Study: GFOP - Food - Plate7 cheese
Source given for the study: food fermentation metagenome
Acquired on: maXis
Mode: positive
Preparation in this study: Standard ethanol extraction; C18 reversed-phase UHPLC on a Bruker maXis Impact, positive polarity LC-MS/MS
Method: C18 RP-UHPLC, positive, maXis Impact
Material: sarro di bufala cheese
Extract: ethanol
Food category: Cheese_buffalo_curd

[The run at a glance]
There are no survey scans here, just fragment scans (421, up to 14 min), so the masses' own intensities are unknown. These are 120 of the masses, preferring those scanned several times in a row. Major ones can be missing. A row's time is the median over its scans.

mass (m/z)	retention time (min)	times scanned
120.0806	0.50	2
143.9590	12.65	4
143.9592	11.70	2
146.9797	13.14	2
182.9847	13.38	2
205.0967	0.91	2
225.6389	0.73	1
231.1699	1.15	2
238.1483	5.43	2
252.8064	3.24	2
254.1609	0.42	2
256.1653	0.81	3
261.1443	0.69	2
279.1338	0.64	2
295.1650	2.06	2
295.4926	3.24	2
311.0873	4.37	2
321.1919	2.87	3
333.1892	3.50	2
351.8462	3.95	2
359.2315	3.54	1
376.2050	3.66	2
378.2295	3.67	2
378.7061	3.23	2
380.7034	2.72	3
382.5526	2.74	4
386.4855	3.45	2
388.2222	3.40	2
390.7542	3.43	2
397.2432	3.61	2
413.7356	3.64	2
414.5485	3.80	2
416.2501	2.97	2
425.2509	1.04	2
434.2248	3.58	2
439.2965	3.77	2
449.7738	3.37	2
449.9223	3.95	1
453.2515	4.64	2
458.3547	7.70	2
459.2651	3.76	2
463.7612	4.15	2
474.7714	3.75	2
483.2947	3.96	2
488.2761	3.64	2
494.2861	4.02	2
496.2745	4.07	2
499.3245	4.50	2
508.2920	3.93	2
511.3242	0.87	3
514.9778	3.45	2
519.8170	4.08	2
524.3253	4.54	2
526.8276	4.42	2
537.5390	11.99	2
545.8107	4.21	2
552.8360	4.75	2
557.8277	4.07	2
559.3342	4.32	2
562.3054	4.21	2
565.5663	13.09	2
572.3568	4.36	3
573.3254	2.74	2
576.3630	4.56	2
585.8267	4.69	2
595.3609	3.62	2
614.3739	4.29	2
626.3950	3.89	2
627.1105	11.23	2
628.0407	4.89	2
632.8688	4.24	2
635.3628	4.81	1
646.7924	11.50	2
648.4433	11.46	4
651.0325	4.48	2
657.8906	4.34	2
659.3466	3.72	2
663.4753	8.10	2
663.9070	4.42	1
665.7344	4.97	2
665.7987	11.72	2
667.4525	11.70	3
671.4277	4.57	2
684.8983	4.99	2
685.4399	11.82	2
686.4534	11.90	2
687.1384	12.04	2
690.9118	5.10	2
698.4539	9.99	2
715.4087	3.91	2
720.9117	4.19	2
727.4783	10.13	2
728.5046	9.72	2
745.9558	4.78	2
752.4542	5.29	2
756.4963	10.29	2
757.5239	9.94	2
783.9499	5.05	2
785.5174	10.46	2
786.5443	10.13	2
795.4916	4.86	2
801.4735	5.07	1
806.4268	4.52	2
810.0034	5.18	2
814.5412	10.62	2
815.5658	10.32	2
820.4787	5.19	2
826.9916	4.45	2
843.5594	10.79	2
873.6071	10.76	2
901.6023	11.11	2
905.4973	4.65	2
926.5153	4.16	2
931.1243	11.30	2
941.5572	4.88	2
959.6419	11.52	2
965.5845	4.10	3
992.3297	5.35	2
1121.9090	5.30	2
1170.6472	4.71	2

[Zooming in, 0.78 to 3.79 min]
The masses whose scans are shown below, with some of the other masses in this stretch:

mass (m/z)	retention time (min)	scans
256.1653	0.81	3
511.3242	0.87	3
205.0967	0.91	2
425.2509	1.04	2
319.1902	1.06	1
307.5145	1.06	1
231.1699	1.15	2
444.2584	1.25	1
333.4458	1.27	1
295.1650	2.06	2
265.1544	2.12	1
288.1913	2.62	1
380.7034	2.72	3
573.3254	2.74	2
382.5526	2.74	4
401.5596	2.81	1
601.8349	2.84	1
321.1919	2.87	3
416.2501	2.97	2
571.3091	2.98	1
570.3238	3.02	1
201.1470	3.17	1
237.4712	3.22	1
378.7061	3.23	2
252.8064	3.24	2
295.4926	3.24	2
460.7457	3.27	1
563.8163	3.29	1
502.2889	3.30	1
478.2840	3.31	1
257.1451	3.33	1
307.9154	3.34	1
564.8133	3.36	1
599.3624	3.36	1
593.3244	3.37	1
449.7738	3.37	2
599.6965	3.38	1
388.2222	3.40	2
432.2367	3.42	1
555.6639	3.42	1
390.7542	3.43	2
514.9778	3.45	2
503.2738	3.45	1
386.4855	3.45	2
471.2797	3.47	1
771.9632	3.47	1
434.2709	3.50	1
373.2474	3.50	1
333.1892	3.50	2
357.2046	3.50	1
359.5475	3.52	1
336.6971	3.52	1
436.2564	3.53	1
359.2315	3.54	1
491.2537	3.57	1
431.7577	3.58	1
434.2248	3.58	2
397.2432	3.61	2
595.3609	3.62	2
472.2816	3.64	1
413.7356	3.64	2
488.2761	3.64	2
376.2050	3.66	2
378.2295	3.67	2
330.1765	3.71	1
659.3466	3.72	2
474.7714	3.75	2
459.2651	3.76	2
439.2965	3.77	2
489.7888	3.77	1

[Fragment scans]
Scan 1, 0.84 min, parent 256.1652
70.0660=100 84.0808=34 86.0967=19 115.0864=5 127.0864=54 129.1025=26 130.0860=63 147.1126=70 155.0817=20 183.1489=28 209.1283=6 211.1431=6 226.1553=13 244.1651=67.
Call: Tentative composition C12H22N3O3+. This spectrum alone may not be enough to confirm it.
Assigned peaks: 70.0660: C4H8N+; 84.0808: C5H10N+; 86.0967: C5H12N+; 115.0864: C5H11N2O+; 127.0864: C6H11N2O+; 129.1025: C6H13N2O+; 130.0860: C6H12NO2+; 147.1126: C6H15N2O2+; 155.0817: C7H11N2O2+; 183.1489: C10H19N2O+; 209.1283: C11H17N2O2+; 211.1431: C11H19N2O2+; 226.1553: C11H20N3O2+

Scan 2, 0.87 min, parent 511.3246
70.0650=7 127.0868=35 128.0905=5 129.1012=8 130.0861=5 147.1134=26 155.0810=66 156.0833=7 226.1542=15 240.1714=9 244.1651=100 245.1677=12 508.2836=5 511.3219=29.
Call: Likely formula C24H42N6O6 ([M+H]+, ion C24H43N6O6+). Class: Polypeptides.
Assigned peaks: 70.0650: C4H8N+; 127.0868: C6H11N2O+; 130.0861: C6H12NO2+; 147.1134: C6H15N2O2+; 155.0810: C7H11N2O2+; 226.1542: C11H20N3O2+; 240.1714: C12H22N3O2+; 244.1651: C11H22N3O3+; 511.3219: C24H43N6O6+ precursor
Possible structures for C24H42N6O6 [M+H]+ (probability): CC(C)CC(NC(=O)C1CCCN1C(=O)CN)C(=O)N1CCCC1C(=O)NC(CCCCN)C(=O)O (in silico) 0.12; CCC(C)C(NC(=O)C1CCCN1C(=O)CN)C(=O)N1CCCC1C(=O)NC(CCCCN)C(=O)O (in silico) 0.05; something else 0.83

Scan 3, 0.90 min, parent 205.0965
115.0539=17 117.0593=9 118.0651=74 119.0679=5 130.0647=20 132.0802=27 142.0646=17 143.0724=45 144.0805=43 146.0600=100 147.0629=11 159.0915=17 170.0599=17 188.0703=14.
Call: Tryptophan, C11H12N2O2, [M+H]+, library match (level 2). SMILES NC(Cc1c[nH]c2ccccc12)C(=O)O. Belongs to Indoles and derivatives.
Assigned peaks: 115.0539: C9H7+; 118.0651: C8H8N+; 130.0647: C9H8N+ indolylmethyl (quinolinium); 132.0802: C9H10N+; 142.0646: C10H8N+; 143.0724: C10H9N+•; 144.0805: C10H10N+; 146.0600: C9H8NO+; 159.0915: C10H11N2+ tryptophan immonium; 170.0599: C11H8NO+; 188.0703: C11H10NO2+

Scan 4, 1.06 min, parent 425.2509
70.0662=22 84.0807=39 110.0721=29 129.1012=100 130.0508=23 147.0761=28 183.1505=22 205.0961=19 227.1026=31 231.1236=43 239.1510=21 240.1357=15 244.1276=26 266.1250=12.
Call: Small ions: 147.0761 C5H11N2O3+, 84.0807 C5H10N+. Often a marker: 84.0807 (lysine or pipecolate immonium); isomers are possible. Tentative formulas, best first: C19H33N6O5+ 0.26. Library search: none.

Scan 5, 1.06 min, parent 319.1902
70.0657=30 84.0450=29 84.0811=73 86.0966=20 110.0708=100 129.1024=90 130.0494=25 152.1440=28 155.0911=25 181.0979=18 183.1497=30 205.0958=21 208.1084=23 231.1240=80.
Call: Small ions: 152.1440 C10H18N+, 129.1024 C6H13N2O+, 110.0708 C5H8N3+, 86.0966 C5H12N+, 84.0811 C5H10N+, 84.0450 C4H6NO+, 70.0657 C4H8N+. Often a marker: 110.0708 (histidine immonium), 86.0966 (leucine or isoleucine immonium), 84.0811 (lysine or pipecolate immonium); isomers are possible. Formula: undetermined. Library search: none.

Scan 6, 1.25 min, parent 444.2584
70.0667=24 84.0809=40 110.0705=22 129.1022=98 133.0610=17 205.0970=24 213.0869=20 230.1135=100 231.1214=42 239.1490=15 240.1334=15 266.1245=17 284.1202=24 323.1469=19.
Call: Small ions: 110.0705 C5H8N3+, 84.0809 C5H10N+. Often a marker: 110.0705 (histidine immonium), 84.0809 (lysine or pipecolate immonium); isomers are possible. Formula: undetermined. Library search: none.

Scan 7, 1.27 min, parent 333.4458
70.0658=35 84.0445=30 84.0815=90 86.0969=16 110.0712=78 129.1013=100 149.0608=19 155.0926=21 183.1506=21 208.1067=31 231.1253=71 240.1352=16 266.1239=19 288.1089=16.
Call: Small ions: 86.0969 C5H12N+, 84.0815 C5H10N+, 84.0445 C4H6NO+, 70.0658 C4H8N+. Often a marker: 86.0969 (leucine or isoleucine immonium), 84.0815 (lysine or pipecolate immonium), 84.0445 (glutamate or glutamine fragment); isomers are possible. Formula: undetermined. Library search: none.

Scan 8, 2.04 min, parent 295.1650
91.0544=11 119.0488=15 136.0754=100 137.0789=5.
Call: H-Tyr-Leu-OH, CC(C)CC(NC(=O)C(N)Cc1ccc(O)cc1)C(=O)O or a close isomer (C15H22N2O4, [M+H]+). Class: Carboxylic acids and derivatives.
Assigned peaks: 91.0544: C7H7+; 119.0488: C8H7O+; 136.0754: C8H10NO+
Possible structures for C15H22N2O4 [M+H]+ (probability): H-Tyr-Leu-OH, CC(C)CC(NC(=O)C(N)Cc1ccc(O)cc1)C(=O)O 0.41; H-Tyr-Ile-OH, CCC(C)C(NC(=O)C(N)Cc1ccc(O)cc1)C(=O)O 0.09; something else 0.50

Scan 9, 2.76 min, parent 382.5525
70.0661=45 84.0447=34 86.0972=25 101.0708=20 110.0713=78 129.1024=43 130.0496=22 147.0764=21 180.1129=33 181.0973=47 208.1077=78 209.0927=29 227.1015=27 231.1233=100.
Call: Small ions: 147.0764 C5H11N2O3+, 130.0496 C5H8NO3+, 129.1024 C6H13N2O+, 101.0708 C4H9N2O+, 86.0972 C5H12N+, 84.0447 C4H6NO+. Often a marker: 86.0972 (leucine or isoleucine immonium), 84.0447 (glutamate or glutamine fragment); isomers are possible. Formula: undetermined. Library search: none.

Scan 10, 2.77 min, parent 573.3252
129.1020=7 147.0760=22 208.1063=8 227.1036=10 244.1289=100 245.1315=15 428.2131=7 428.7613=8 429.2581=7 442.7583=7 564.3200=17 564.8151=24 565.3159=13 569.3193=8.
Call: Small ions: 147.0760 C5H11N2O3+. Formula: undetermined. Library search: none.

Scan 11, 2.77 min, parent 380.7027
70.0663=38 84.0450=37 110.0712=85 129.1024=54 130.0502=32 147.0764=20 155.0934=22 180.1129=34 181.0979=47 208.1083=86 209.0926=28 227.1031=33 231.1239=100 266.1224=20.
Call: Small ions: 147.0764 C5H11N2O3+, 130.0502 C5H8NO3+, 129.1024 C6H13N2O+, 84.0450 C4H6NO+. Often a marker: 84.0450 (glutamate or glutamine fragment); isomers are possible. Formula: undetermined. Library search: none.

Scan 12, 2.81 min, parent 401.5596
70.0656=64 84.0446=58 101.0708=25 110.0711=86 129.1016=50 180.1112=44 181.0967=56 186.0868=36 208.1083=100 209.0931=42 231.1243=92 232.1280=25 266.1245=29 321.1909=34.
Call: Small ions: 101.0708 C4H9N2O+, 84.0446 C4H6NO+, 70.0656 C4H8N+. Often a marker: 84.0446 (glutamate or glutamine fragment), 70.0656 (proline immonium); isomers are possible. Formula: undetermined. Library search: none.

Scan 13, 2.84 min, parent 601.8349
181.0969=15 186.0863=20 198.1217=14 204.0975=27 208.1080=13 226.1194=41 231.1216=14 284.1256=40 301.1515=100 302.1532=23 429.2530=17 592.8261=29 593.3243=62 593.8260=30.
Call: Formula: undetermined. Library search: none.

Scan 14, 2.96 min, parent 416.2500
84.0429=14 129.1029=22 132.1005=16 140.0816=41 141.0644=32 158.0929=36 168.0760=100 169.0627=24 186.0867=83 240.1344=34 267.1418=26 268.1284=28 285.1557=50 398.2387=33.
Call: Likely formula C18H33N5O6 ([M+H]+, ion C18H34N5O6+).
Assigned peaks: 129.1029: C6H13N2O+; 140.0816: C6H10N3O+; 158.0929: C6H12N3O2+; 168.0760: C7H10N3O2+; 169.0627: C10H7N3+•; 186.0867: C7H12N3O3+; 240.1344: C11H18N3O3+; 268.1284: C12H18N3O4+; 285.1557: C12H21N4O4+; 398.2387: C18H32N5O5+
Possible structures for C18H33N5O6 [M+H]+ (probability): CC(C)CC(NC(=O)C(NC(=O)CNC(=O)C(N)CCC(N)=O)C(C)C)C(=O)O (in silico) 0.08; CCC(C)C(NC(=O)C(NC(=O)CNC(=O)C(N)CCC(N)=O)C(C)C)C(=O)O (in silico) 0.05; something else 0.87

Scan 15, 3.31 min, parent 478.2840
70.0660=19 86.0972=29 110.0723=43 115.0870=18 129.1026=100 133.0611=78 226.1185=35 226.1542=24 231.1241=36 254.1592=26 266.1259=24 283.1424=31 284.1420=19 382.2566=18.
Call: Small ions: 129.1026 C6H13N2O+, 115.0870 C5H11N2O+, 86.0972 C5H12N+, 70.0660 C4H8N+. Often a marker: 86.0972 (leucine or isoleucine immonium), 70.0660 (proline immonium); isomers are possible. Formula: undetermined. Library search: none.

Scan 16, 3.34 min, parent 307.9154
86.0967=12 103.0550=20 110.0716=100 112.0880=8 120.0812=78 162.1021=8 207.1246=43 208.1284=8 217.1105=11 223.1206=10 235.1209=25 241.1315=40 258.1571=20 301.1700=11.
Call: Small ions: 103.0550 C8H7+, 86.0967 C5H12N+. Formula: undetermined. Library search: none.

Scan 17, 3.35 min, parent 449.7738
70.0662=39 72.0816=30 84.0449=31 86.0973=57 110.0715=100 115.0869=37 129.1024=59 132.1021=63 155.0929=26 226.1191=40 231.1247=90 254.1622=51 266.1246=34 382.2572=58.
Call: Small ions: 132.1021 C6H14NO2+, 129.1024 C6H13N2O+, 115.0869 C5H11N2O+, 86.0973 C5H12N+, 84.0449 C4H6NO+, 72.0816 C4H10N+. Often a marker: 86.0973 (leucine or isoleucine immonium), 84.0449 (glutamate or glutamine fragment); isomers are possible. Formula: undetermined. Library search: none.

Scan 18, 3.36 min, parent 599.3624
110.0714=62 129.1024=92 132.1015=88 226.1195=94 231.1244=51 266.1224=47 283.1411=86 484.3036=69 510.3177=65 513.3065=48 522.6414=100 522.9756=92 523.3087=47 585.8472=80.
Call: Small ions: 129.1024 C6H13N2O+. Formula: undetermined. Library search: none.

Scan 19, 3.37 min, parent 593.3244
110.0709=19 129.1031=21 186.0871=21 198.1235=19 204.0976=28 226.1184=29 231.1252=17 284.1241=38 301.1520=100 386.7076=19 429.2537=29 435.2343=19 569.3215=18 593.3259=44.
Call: Small ions: 110.0709 C5H8N3+. Often a marker: 110.0709 (histidine immonium); isomers are possible. Formula: undetermined. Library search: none.

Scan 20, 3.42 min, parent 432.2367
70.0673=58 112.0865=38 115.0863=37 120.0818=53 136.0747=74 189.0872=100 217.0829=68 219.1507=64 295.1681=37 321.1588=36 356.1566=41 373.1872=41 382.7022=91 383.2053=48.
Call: Small ions: 115.0863 C5H11N2O+, 112.0865 C5H10N3+. Formula: undetermined. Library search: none.

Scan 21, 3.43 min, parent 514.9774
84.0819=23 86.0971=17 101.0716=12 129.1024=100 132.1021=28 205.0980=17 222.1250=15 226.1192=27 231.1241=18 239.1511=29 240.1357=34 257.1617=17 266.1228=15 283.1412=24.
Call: Small ions: 132.1021 C6H14NO2+, 129.1024 C6H13N2O+, 101.0716 C4H9N2O+, 86.0971 C5H12N+. Often a marker: 86.0971 (leucine or isoleucine immonium); isomers are possible. Formula: undetermined. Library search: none.

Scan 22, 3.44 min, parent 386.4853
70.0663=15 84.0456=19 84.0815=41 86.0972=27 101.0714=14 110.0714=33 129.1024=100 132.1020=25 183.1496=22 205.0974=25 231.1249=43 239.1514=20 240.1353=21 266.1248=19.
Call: Small ions: 132.1020 C6H14NO2+, 129.1024 C6H13N2O+, 101.0714 C4H9N2O+, 86.0972 C5H12N+, 84.0815 C5H10N+. Often a marker: 86.0972 (leucine or isoleucine immonium), 84.0815 (lysine or pipecolate immonium); isomers are possible. Formula: undetermined. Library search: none.

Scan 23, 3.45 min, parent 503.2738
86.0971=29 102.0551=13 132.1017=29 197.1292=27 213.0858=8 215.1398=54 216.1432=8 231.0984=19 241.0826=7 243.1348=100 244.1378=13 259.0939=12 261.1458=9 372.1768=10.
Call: Tentatively CC(C)CC(N)C(=O)NC(CCC(=O)O)C(=O)NC(CCC(=O)O)C(=O)NC(CC(C)C)C(=O)O or a related isomer (C22H38N4O9, [M+H]+). Class: Polypeptides.
Assigned peaks: 86.0971: C5H12N+; 102.0551: C4H8NO2+; 132.1017: C6H14NO2+; 197.1292: C10H17N2O2+; 213.0858: C9H13N2O4+; 215.1398: C10H19N2O3+; 231.0984: C9H15N2O5+; 241.0826: C10H13N2O5+; 243.1348: C11H19N2O4+; 259.0939: C13H13N3O3+•; 261.1458: C11H21N2O5+; 372.1768: C16H26N3O7+
Possible structures for C22H38N4O9 [M+H]+ (probability): CC(C)CC(N)C(=O)NC(CCC(=O)O)C(=O)NC(CCC(=O)O)C(=O)NC(CC(C)C)C(=O)O 0.34; something else 0.66

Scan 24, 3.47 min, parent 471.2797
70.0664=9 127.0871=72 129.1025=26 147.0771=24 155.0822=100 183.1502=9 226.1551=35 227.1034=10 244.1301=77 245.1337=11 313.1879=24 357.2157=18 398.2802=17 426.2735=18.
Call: Tentative composition C22H39N4O7+. This spectrum alone may not be enough to confirm it.
Assigned peaks: 127.0871: C6H11N2O+; 129.1025: C6H13N2O+; 147.0771: C5H11N2O3+; 155.0822: C7H11N2O2+; 226.1551: C11H20N3O2+; 227.1034: C10H15N2O4+; 357.2157: C21H29N2O3+

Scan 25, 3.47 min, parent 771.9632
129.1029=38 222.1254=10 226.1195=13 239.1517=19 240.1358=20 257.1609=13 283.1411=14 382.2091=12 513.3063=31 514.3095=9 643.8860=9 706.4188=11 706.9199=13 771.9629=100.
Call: Small ions: 129.1029 C6H13N2O+. Formula: undetermined. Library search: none.

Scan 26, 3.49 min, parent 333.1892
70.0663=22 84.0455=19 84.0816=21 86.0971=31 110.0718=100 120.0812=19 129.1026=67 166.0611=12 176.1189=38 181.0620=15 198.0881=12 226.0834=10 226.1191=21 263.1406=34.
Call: Small ions: 129.1026 C6H13N2O+, 120.0812 C8H10N+, 86.0971 C5H12N+, 84.0816 C5H10N+. Often a marker: 120.0812 (phenylalanine immonium), 86.0971 (leucine or isoleucine immonium), 84.0816 (lysine or pipecolate immonium); isomers are possible. Formula: undetermined. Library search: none.

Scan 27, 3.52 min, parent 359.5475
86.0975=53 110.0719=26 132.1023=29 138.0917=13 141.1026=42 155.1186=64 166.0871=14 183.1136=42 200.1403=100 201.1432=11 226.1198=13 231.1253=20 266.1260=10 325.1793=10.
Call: Small ions: 155.1186 C8H15N2O+, 141.1026 C7H13N2O+, 138.0917 C8H12NO+, 132.1023 C6H14NO2+. Formula: undetermined. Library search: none.

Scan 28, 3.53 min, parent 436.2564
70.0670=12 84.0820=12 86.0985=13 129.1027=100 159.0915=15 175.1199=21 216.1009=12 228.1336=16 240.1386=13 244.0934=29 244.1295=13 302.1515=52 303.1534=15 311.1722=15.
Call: Small ions: 159.0915 C10H11N2+, 129.1027 C6H13N2O+. Often a marker: 159.0915 (tryptophan immonium); isomers are possible. Formula: undetermined. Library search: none.

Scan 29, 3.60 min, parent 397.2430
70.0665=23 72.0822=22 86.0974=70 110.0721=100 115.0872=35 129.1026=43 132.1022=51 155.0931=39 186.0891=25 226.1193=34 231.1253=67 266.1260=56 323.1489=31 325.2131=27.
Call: Small ions: 132.1022 C6H14NO2+, 129.1026 C6H13N2O+, 115.0872 C5H11N2O+. Formula: undetermined. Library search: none.

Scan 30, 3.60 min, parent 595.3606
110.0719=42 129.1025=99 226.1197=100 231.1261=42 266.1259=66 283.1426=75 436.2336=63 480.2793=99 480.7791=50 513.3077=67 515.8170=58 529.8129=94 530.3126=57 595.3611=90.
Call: Small ions: 129.1025 C6H13N2O+. Formula: undetermined. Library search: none.

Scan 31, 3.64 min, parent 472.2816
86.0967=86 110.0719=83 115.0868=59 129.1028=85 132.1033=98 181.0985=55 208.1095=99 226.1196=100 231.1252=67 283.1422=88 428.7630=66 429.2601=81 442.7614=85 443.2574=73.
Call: Small ions: 129.1028 C6H13N2O+, 115.0868 C5H11N2O+, 86.0967 C5H12N+. Often a marker: 86.0967 (leucine or isoleucine immonium); isomers are possible. Formula: undetermined. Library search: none.

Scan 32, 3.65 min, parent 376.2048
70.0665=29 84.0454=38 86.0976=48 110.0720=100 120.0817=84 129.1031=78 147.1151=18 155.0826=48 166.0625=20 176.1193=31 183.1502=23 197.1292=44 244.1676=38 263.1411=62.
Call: Small ions: 129.1031 C6H13N2O+. Formula: undetermined. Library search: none.

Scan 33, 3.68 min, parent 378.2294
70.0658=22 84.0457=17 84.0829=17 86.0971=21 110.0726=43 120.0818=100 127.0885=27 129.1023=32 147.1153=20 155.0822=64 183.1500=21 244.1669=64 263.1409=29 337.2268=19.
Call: Small ions: 129.1023 C6H13N2O+, 86.0971 C5H12N+, 70.0658 C4H8N+. Often a marker: 86.0971 (leucine or isoleucine immonium), 70.0658 (proline immonium); isomers are possible. Formula: undetermined. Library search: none.

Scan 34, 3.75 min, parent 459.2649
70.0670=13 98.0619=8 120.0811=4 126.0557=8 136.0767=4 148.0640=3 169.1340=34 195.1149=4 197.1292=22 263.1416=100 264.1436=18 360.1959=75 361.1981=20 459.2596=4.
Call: Small ions: 169.1340 C9H17N2O+, 126.0557 C6H8NO2+. Formula: undetermined. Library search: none.

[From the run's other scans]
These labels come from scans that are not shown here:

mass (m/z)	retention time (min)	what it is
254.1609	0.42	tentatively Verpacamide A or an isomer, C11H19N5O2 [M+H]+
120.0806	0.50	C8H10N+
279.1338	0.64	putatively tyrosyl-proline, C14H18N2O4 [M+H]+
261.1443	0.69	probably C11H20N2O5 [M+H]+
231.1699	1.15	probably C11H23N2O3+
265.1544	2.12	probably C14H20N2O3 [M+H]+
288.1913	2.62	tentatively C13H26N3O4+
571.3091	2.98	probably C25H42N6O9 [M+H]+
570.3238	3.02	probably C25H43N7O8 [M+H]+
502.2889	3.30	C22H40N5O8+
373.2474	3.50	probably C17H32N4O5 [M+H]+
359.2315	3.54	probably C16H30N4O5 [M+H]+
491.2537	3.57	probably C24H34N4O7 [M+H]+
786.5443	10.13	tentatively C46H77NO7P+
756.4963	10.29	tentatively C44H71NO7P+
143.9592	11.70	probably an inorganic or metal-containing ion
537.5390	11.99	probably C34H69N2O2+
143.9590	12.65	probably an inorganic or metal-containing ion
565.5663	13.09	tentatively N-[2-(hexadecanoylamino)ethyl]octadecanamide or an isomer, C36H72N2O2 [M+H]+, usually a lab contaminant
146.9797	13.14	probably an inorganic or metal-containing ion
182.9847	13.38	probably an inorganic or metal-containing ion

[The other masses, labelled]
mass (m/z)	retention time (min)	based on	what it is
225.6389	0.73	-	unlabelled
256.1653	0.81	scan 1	tentatively C12H22N3O3+
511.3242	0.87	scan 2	probably C24H42N6O6 [M+H]+
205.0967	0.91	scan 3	putatively Tryptophan, C11H12N2O2 [M+H]+
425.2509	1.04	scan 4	unlabelled
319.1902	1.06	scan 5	unlabelled
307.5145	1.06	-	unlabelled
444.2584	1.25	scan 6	unlabelled
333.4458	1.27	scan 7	unlabelled
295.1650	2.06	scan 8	H-Tyr-Leu-OH or an isomer, C15H22N2O4 [M+H]+
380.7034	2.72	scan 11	unlabelled
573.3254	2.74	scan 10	unlabelled
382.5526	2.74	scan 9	unlabelled
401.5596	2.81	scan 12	unlabelled
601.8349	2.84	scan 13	unlabelled
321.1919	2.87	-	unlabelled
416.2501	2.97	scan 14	probably C18H33N5O6 [M+H]+
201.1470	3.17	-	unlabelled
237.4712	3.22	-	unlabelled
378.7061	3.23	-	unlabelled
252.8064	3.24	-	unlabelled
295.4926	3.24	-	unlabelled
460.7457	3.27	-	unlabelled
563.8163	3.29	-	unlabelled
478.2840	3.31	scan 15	unlabelled
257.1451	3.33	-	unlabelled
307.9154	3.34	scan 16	unlabelled
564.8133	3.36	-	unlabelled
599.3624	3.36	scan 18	unlabelled
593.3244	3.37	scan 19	unlabelled
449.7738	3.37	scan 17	unlabelled
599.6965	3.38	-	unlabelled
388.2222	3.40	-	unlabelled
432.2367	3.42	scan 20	unlabelled
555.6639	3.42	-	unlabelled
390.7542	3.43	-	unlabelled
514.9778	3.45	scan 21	unlabelled
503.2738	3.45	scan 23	tentatively CC(C)CC(N)C(=O)NC(CCC(=O)O)C(=O)NC(CCC(=O)O)C(=O)NC(CC(C)C)C(=O)O or an isomer, C22H38N4O9 [M+H]+
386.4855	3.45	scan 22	unlabelled
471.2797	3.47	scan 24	tentatively C22H39N4O7+
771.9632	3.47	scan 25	unlabelled
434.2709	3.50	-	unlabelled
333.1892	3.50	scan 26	unlabelled
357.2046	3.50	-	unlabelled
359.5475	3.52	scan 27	unlabelled
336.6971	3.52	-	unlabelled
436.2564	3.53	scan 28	unlabelled
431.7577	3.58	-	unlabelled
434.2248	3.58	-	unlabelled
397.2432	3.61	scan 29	unlabelled
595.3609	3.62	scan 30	unlabelled
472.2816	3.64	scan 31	unlabelled
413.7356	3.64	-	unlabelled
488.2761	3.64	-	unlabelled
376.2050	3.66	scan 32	unlabelled
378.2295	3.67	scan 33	unlabelled
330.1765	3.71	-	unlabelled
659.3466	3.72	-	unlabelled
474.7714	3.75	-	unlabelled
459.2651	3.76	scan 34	unlabelled
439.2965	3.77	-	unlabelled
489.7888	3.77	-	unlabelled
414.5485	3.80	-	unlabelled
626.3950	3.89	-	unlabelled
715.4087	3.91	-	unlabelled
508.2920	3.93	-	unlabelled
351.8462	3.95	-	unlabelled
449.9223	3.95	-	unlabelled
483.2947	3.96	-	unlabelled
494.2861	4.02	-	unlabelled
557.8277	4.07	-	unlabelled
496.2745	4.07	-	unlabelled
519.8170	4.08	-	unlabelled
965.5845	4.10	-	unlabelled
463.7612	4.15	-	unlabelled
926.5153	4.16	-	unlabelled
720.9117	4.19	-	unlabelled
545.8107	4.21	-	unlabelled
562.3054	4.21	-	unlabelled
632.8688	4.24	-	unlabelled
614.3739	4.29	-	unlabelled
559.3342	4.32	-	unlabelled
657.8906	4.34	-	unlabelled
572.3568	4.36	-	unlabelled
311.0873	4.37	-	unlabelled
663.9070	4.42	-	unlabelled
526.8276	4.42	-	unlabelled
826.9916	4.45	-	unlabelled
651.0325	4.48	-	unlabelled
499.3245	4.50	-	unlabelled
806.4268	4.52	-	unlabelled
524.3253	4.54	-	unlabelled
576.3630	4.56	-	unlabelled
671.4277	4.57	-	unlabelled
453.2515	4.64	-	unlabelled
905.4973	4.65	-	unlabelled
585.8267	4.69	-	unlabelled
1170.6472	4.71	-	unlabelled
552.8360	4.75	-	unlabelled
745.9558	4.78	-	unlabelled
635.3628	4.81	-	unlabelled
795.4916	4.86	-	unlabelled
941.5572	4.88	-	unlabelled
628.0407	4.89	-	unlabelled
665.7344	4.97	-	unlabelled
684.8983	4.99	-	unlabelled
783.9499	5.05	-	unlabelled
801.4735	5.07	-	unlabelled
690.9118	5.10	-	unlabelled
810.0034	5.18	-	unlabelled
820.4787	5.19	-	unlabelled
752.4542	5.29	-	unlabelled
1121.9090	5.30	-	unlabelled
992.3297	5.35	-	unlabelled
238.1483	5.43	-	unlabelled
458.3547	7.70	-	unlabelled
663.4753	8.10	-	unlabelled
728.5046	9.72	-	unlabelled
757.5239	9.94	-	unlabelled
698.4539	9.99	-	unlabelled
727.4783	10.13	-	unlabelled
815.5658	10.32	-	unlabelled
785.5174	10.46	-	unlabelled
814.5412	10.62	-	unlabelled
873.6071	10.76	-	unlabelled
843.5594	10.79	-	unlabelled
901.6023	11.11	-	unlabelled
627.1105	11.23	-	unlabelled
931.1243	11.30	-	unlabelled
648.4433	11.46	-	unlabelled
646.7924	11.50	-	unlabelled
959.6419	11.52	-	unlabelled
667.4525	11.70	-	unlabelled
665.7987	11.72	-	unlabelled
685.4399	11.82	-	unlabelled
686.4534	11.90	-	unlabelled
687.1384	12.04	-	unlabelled